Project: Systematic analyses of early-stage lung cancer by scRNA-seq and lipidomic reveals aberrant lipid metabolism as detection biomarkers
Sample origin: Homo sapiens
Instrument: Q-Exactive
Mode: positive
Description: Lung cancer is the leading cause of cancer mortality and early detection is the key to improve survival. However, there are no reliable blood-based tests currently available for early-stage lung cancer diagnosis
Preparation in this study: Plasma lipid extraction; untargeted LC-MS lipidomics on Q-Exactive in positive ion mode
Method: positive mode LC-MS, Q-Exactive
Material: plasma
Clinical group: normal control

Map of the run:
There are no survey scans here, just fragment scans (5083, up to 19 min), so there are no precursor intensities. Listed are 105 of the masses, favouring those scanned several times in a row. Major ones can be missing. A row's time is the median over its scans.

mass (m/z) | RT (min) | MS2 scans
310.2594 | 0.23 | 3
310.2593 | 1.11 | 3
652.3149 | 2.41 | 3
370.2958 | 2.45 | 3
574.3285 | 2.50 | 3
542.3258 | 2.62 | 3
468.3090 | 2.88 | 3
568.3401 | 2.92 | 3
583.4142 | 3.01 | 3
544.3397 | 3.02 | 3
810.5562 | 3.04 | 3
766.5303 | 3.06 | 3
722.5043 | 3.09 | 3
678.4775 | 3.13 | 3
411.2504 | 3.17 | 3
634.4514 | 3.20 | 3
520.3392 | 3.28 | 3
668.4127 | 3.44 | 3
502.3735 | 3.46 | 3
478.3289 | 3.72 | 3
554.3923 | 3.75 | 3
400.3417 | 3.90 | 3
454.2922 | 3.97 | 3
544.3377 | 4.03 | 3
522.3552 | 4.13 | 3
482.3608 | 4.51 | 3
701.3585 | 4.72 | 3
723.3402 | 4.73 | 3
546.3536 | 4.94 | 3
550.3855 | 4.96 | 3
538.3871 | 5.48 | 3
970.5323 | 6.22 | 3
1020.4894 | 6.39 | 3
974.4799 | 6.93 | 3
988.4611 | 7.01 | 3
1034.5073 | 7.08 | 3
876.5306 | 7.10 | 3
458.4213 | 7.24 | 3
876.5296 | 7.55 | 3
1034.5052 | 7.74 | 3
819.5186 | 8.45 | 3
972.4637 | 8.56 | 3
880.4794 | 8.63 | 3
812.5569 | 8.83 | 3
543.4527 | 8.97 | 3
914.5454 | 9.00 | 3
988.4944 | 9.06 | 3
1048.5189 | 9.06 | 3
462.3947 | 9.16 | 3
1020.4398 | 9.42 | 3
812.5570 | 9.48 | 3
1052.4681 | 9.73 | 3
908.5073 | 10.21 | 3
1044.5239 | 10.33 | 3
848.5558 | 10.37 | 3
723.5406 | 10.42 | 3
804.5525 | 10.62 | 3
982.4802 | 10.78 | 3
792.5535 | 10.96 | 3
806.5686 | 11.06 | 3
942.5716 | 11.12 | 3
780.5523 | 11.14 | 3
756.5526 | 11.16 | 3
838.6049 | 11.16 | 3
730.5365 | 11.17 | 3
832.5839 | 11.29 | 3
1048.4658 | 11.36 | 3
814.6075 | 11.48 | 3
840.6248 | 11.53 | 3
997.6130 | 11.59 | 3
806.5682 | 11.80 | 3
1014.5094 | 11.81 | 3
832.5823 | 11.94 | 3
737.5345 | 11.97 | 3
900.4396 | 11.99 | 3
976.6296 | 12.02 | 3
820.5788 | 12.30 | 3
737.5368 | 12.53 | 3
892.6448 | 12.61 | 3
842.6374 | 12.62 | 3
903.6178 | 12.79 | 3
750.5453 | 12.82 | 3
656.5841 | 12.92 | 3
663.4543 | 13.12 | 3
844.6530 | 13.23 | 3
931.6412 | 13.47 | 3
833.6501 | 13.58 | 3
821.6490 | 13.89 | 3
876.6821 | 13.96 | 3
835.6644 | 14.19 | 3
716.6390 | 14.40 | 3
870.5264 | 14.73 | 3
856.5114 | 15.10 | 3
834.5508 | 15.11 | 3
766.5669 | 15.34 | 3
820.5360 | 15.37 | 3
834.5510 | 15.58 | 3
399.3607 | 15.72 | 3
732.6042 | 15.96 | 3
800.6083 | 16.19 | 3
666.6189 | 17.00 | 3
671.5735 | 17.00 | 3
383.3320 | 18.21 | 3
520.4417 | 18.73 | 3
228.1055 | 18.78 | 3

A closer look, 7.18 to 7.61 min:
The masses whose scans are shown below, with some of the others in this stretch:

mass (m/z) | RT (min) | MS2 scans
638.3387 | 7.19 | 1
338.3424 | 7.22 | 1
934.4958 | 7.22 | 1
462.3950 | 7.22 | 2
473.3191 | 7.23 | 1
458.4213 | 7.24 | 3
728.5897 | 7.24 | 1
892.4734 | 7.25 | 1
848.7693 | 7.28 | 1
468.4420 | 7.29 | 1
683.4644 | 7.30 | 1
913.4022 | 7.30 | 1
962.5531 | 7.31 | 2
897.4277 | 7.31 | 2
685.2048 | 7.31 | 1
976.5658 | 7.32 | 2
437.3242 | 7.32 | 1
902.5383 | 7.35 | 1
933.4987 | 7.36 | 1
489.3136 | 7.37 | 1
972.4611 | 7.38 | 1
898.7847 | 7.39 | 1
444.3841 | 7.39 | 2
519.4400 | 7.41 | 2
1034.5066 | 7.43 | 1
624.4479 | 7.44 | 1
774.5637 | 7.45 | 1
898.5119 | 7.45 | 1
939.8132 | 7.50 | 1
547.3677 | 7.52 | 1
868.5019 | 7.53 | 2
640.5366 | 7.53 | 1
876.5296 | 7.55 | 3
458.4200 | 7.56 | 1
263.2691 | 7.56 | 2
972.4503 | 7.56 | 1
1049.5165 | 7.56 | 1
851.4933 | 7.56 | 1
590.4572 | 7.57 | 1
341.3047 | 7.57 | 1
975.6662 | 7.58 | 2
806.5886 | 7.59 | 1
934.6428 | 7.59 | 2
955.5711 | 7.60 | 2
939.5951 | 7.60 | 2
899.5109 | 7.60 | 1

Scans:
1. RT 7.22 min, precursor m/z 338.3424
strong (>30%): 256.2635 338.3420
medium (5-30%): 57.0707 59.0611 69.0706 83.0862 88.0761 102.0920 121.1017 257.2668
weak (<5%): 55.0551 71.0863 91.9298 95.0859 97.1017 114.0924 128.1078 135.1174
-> [M+H]+ of C22H43NO; probably N-cyclohexylhexadecanamide, CCCCCCCCCCCCCCCC(=O)NC1CCCCC1 or a near isomer.
Peak assignments:
57.0707 C4H9+
69.0706 C5H9+
83.0862 C6H11+
88.0761 C4H10NO+
97.1017 C7H13+
102.0920 C5H12NO+
121.1017 C9H13+
256.2635 C16H34NO+
338.3420 C22H44NO+ (precursor)

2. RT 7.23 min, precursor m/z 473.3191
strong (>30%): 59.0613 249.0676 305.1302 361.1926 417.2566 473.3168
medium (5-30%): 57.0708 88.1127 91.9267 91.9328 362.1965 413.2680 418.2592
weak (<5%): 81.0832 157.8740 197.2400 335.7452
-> Likely formula C29H45O3P ([M+H]+, ion C29H46O3P+). A better scan would help confirm this.
Peak assignments:
57.0708 C4H9+
249.0676 C13H14O3P+
305.1302 C17H22O3P+
361.1926 C21H30O3P+
417.2566 C25H38O3P+
473.3168 C29H46O3P+ (precursor)
Structure candidates for C29H45O3P [M+H]+, most likely first:
bis(2,4-ditert-butylphenyl) methyl phosphite, COP(Oc1ccc(C(C)(C)C)cc1C(C)(C)C)Oc1ccc(C(C)(C)C)cc1C(C)(C)C 17%
CC(C)(C)c1ccc(OP(C)(=O)Oc2ccc(C(C)(C)C)cc2C(C)(C)C)c(C(C)(C)C)c1 15%
something else 68%

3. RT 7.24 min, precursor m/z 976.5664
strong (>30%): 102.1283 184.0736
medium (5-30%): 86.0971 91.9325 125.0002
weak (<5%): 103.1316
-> Low-mass fragments fit 102.1283 C6H16N+, 86.0971 C5H12N+.

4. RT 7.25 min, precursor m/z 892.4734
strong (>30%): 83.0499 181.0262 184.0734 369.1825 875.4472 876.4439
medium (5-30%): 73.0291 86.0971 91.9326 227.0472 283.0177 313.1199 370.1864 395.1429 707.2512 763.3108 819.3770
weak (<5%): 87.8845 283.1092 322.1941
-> Neutral losses: NH3 to 875.4472. Low-mass fragments fit 86.0971 C5H12N+, 73.0291 C3H5O2+.

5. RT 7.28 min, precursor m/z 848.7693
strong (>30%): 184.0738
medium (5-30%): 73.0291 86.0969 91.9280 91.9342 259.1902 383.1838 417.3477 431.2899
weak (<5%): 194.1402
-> Low-mass fragments fit 86.0969 C5H12N+, 73.0291 C3H5O2+.

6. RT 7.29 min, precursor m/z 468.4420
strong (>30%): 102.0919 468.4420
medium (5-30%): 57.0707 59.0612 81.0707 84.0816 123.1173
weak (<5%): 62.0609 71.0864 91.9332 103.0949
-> Tentative formulas, best first: C29H58NO3+, score 0.75. The first would be C29H57NO3 as [M+H]+. Under C29H58NO3+: fragments: 123.1173 C9H15+, 102.0919 C5H12NO+, 84.0816 C5H10N+, 81.0707 C6H9+, 62.0609 C2H8NO+, 57.0707 C4H9+.

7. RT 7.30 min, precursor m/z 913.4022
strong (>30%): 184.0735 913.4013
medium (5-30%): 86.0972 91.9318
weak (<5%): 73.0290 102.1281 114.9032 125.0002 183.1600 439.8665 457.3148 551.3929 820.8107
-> Low-mass fragments fit 102.1281 C6H16N+, 86.0972 C5H12N+.

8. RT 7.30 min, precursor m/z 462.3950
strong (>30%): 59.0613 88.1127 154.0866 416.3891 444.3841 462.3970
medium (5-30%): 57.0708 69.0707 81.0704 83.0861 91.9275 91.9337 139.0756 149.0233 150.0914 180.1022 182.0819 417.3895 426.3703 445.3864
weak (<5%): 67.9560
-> The ion is C29H52NO3+. A better scan would help confirm this.
Peak assignments:
57.0708 C4H9+
69.0707 C5H9+
81.0704 C6H9+
83.0861 C6H11+
88.1127 C5H14N+
139.0756 C8H11O2+
149.0233 C8H5O3+
150.0914 C9H12NO+
154.0866 C8H12NO2+
180.1022 C10H14NO2+
182.0819 C9H12NO3+
416.3891 C28H50NO+
444.3841 C29H50NO2+
462.3970 C29H52NO3+ (precursor)

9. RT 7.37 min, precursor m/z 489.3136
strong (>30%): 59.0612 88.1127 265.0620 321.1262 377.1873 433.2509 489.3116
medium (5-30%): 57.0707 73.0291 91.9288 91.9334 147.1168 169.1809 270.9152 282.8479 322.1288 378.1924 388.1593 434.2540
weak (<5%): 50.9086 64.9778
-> Likely formula C29H45O4P ([M+H]+, ion C29H46O4P+). A better scan would help confirm this.
Peak assignments:
57.0707 C4H9+
147.1168 C11H15+
265.0620 C13H14O4P+
321.1262 C17H22O4P+
377.1873 C21H30O4P+
433.2509 C25H38O4P+
489.3116 C29H46O4P+ (precursor)

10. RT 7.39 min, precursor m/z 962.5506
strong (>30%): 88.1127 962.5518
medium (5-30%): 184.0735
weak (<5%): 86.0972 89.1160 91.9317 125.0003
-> Best ion formula, uncertain: C50H86KNO12P+.
Peak assignments:
86.0972 C5H12N+
88.1127 C5H14N+
962.5518 C50H86KNO12P+ (precursor)

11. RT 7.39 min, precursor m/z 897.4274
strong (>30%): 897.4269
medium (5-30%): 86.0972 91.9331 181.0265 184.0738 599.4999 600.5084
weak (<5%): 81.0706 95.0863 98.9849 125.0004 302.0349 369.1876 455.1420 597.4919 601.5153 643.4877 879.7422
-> Low-mass fragments fit 95.0863 C7H11+, 86.0972 C5H12N+, 81.0706 C6H9+.

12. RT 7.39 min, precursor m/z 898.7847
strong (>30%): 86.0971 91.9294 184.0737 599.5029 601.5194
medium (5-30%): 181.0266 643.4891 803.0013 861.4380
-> The ion is best explained as C57H104NO6+.
Peak assignments:
86.0971 C5H12N+
599.5029 C39H67O4+
601.5194 C39H69O4+

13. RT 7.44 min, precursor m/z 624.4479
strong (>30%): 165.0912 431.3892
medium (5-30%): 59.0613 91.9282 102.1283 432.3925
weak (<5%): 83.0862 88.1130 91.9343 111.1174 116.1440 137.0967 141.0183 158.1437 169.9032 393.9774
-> Likely formula C35H58O8 ([M+NH4]+, ion C35H62NO8+). Class: Prenol lipids.
Peak assignments:
165.0912 C10H13O2+
431.3892 C29H51O2+
Structure candidates for C35H58O8 [M+NH4]+, most likely first:
Cc1c(C)c2c(c(C)c1OC1OC(C(=O)O)C(O)C(O)C1O)CCC(C)(CCCC(C)CCCC(C)CCCC(C)C)O2 (in silico) 21%
something else 79%

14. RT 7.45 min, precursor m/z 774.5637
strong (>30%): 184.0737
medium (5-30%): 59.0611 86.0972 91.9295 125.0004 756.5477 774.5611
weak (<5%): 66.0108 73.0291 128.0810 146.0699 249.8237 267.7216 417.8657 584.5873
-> Probably PC 34:2;O, C42H80NO9P, as [M+H]+.
Peak assignments:
73.0291 C3H5O2+
86.0972 C5H12N+
125.0004 C2H6O4P+
774.5611 C42H81NO9P+ (precursor)

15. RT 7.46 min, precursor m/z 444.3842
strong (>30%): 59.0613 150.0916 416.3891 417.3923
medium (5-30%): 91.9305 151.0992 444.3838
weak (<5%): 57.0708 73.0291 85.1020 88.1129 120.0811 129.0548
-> Neutral losses: CO to 416.3891. Low-mass fragments fit 59.0613 C2H7N2+.

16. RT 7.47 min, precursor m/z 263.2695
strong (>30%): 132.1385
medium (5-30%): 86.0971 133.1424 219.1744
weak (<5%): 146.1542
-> Best ion formula, uncertain: C14H35N2O2+.
Peak assignments:
86.0971 C5H12N+
132.1385 C7H18NO+

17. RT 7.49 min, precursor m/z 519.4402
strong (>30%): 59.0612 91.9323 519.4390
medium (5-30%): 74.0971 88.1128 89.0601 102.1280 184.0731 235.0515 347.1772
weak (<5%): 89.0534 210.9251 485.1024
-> The ion is C31H60NaO4+. Another ion of the same compound would help confirm this. Much of the strong signal is not assigned to this ion.

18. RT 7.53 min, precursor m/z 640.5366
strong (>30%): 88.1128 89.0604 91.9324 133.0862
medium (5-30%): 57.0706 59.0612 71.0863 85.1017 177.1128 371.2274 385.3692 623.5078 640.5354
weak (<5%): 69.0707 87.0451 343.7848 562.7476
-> The ion is C34H74NO9+. Class: Organooxygen compounds.
Peak assignments:
57.0706 C4H9+
69.0707 C5H9+
71.0863 C5H11+
85.1017 C6H13+
87.0451 C4H7O2+
371.2274 C16H35O9+
623.5078 C34H71O9+
640.5354 C34H74NO9+ (precursor)

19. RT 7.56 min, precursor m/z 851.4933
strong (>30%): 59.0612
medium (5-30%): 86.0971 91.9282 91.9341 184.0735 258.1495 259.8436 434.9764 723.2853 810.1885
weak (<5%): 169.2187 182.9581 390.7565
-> Low-mass fragments fit 86.0971 C5H12N+, 59.0612 C2H7N2+.

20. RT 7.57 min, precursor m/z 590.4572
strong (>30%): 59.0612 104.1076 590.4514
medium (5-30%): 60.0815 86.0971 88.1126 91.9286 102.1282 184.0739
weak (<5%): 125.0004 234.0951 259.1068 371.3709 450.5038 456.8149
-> Probably LPC O-24:2, C32H64NO6P, as [M+H]+.
Peak assignments:
60.0815 C3H10N+
86.0971 C5H12N+
88.1126 C5H14N+
102.1282 C6H16N+
104.1076 C5H14NO+
125.0004 C2H6O4P+
450.5038 C31H64N+
590.4514 C32H65NO6P+ (precursor)

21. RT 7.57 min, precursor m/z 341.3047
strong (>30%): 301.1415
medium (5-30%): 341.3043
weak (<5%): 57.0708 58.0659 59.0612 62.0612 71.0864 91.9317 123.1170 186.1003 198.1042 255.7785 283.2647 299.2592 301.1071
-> Best ion formula, uncertain: C21H41O3+. Possibly formed in the source. Much of the strong signal is not assigned to this ion.

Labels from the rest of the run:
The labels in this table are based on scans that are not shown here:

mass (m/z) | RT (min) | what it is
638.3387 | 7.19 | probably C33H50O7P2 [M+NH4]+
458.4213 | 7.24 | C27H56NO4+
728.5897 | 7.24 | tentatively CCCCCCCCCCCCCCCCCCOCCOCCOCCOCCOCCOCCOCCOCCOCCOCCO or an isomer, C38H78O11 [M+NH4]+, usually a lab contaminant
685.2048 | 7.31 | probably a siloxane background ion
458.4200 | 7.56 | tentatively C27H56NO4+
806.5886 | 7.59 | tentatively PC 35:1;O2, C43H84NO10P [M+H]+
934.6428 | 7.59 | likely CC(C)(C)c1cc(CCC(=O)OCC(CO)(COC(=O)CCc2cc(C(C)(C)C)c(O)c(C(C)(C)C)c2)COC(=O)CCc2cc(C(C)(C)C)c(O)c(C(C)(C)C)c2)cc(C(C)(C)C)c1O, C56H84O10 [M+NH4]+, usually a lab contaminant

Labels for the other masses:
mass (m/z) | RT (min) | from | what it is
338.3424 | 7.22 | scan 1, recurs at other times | likely N-cyclohexylhexadecanamide or an isomer, C22H43NO [M+H]+, usually a lab contaminant (perhaps background, or a peak's tail)
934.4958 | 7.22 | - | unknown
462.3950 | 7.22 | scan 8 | probably C29H52NO3+
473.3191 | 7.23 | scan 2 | probably C29H45O3P [M+H]+
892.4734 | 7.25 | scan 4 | unknown
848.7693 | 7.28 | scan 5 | unknown
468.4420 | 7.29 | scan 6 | unknown
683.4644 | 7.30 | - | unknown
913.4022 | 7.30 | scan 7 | unknown
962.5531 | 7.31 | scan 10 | tentatively C50H86KNO12P+
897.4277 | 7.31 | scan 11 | unknown
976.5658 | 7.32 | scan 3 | unknown
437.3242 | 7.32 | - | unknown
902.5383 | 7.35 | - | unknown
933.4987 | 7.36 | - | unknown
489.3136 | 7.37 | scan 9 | probably C29H45O4P [M+H]+
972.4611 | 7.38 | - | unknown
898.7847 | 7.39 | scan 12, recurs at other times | C57H104NO6+ (perhaps background, or a peak's tail)
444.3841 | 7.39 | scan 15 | unknown
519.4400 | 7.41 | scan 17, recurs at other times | probably C31H60NaO4+ (the spectrum may be mixed) (perhaps background, or a peak's tail)
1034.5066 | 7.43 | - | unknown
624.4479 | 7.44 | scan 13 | probably C35H58O8 [M+NH4]+
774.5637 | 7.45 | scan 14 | likely PC 34:2;O, C42H80NO9P [M+H]+
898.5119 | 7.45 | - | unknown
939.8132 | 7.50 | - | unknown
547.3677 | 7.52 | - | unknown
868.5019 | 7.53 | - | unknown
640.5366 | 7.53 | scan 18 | C34H74NO9+
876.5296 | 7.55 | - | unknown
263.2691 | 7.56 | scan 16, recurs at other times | tentatively C14H35N2O2+ (perhaps background, or a peak's tail)
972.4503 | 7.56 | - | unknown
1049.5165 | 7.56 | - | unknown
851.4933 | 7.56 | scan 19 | unknown
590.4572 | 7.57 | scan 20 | likely LPC O-24:2, C32H64NO6P [M+H]+
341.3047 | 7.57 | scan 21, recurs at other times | tentatively C21H41O3+ (the spectrum may be mixed) (perhaps background, or a peak's tail)
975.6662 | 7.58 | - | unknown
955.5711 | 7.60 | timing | probably [M+K]+ of the molecule that gives 934.6428 (C56H84O10), usually a lab contaminant
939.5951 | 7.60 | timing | probably [M+Na]+ of the molecule that gives 934.6428 (C56H84O10), usually a lab contaminant
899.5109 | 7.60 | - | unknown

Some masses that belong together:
- At 7.59 min, 3 masses probably come from one molecule, likely CC(C)(C)c1cc(CCC(=O)OCC(CO)(COC(=O)CCc2cc(C(C)(C)C)c(O)c(C(C)(C)C)c2)COC(=O)CCc2cc(C(C)(C)C)c(O)c(C(C)(C)C)c2)cc(C(C)(C)C)c1O (C56H84O10), usually a lab contaminant: 934.6428 [M+NH4]+, 939.5951 [M+Na]+ and 955.5711 [M+K]+.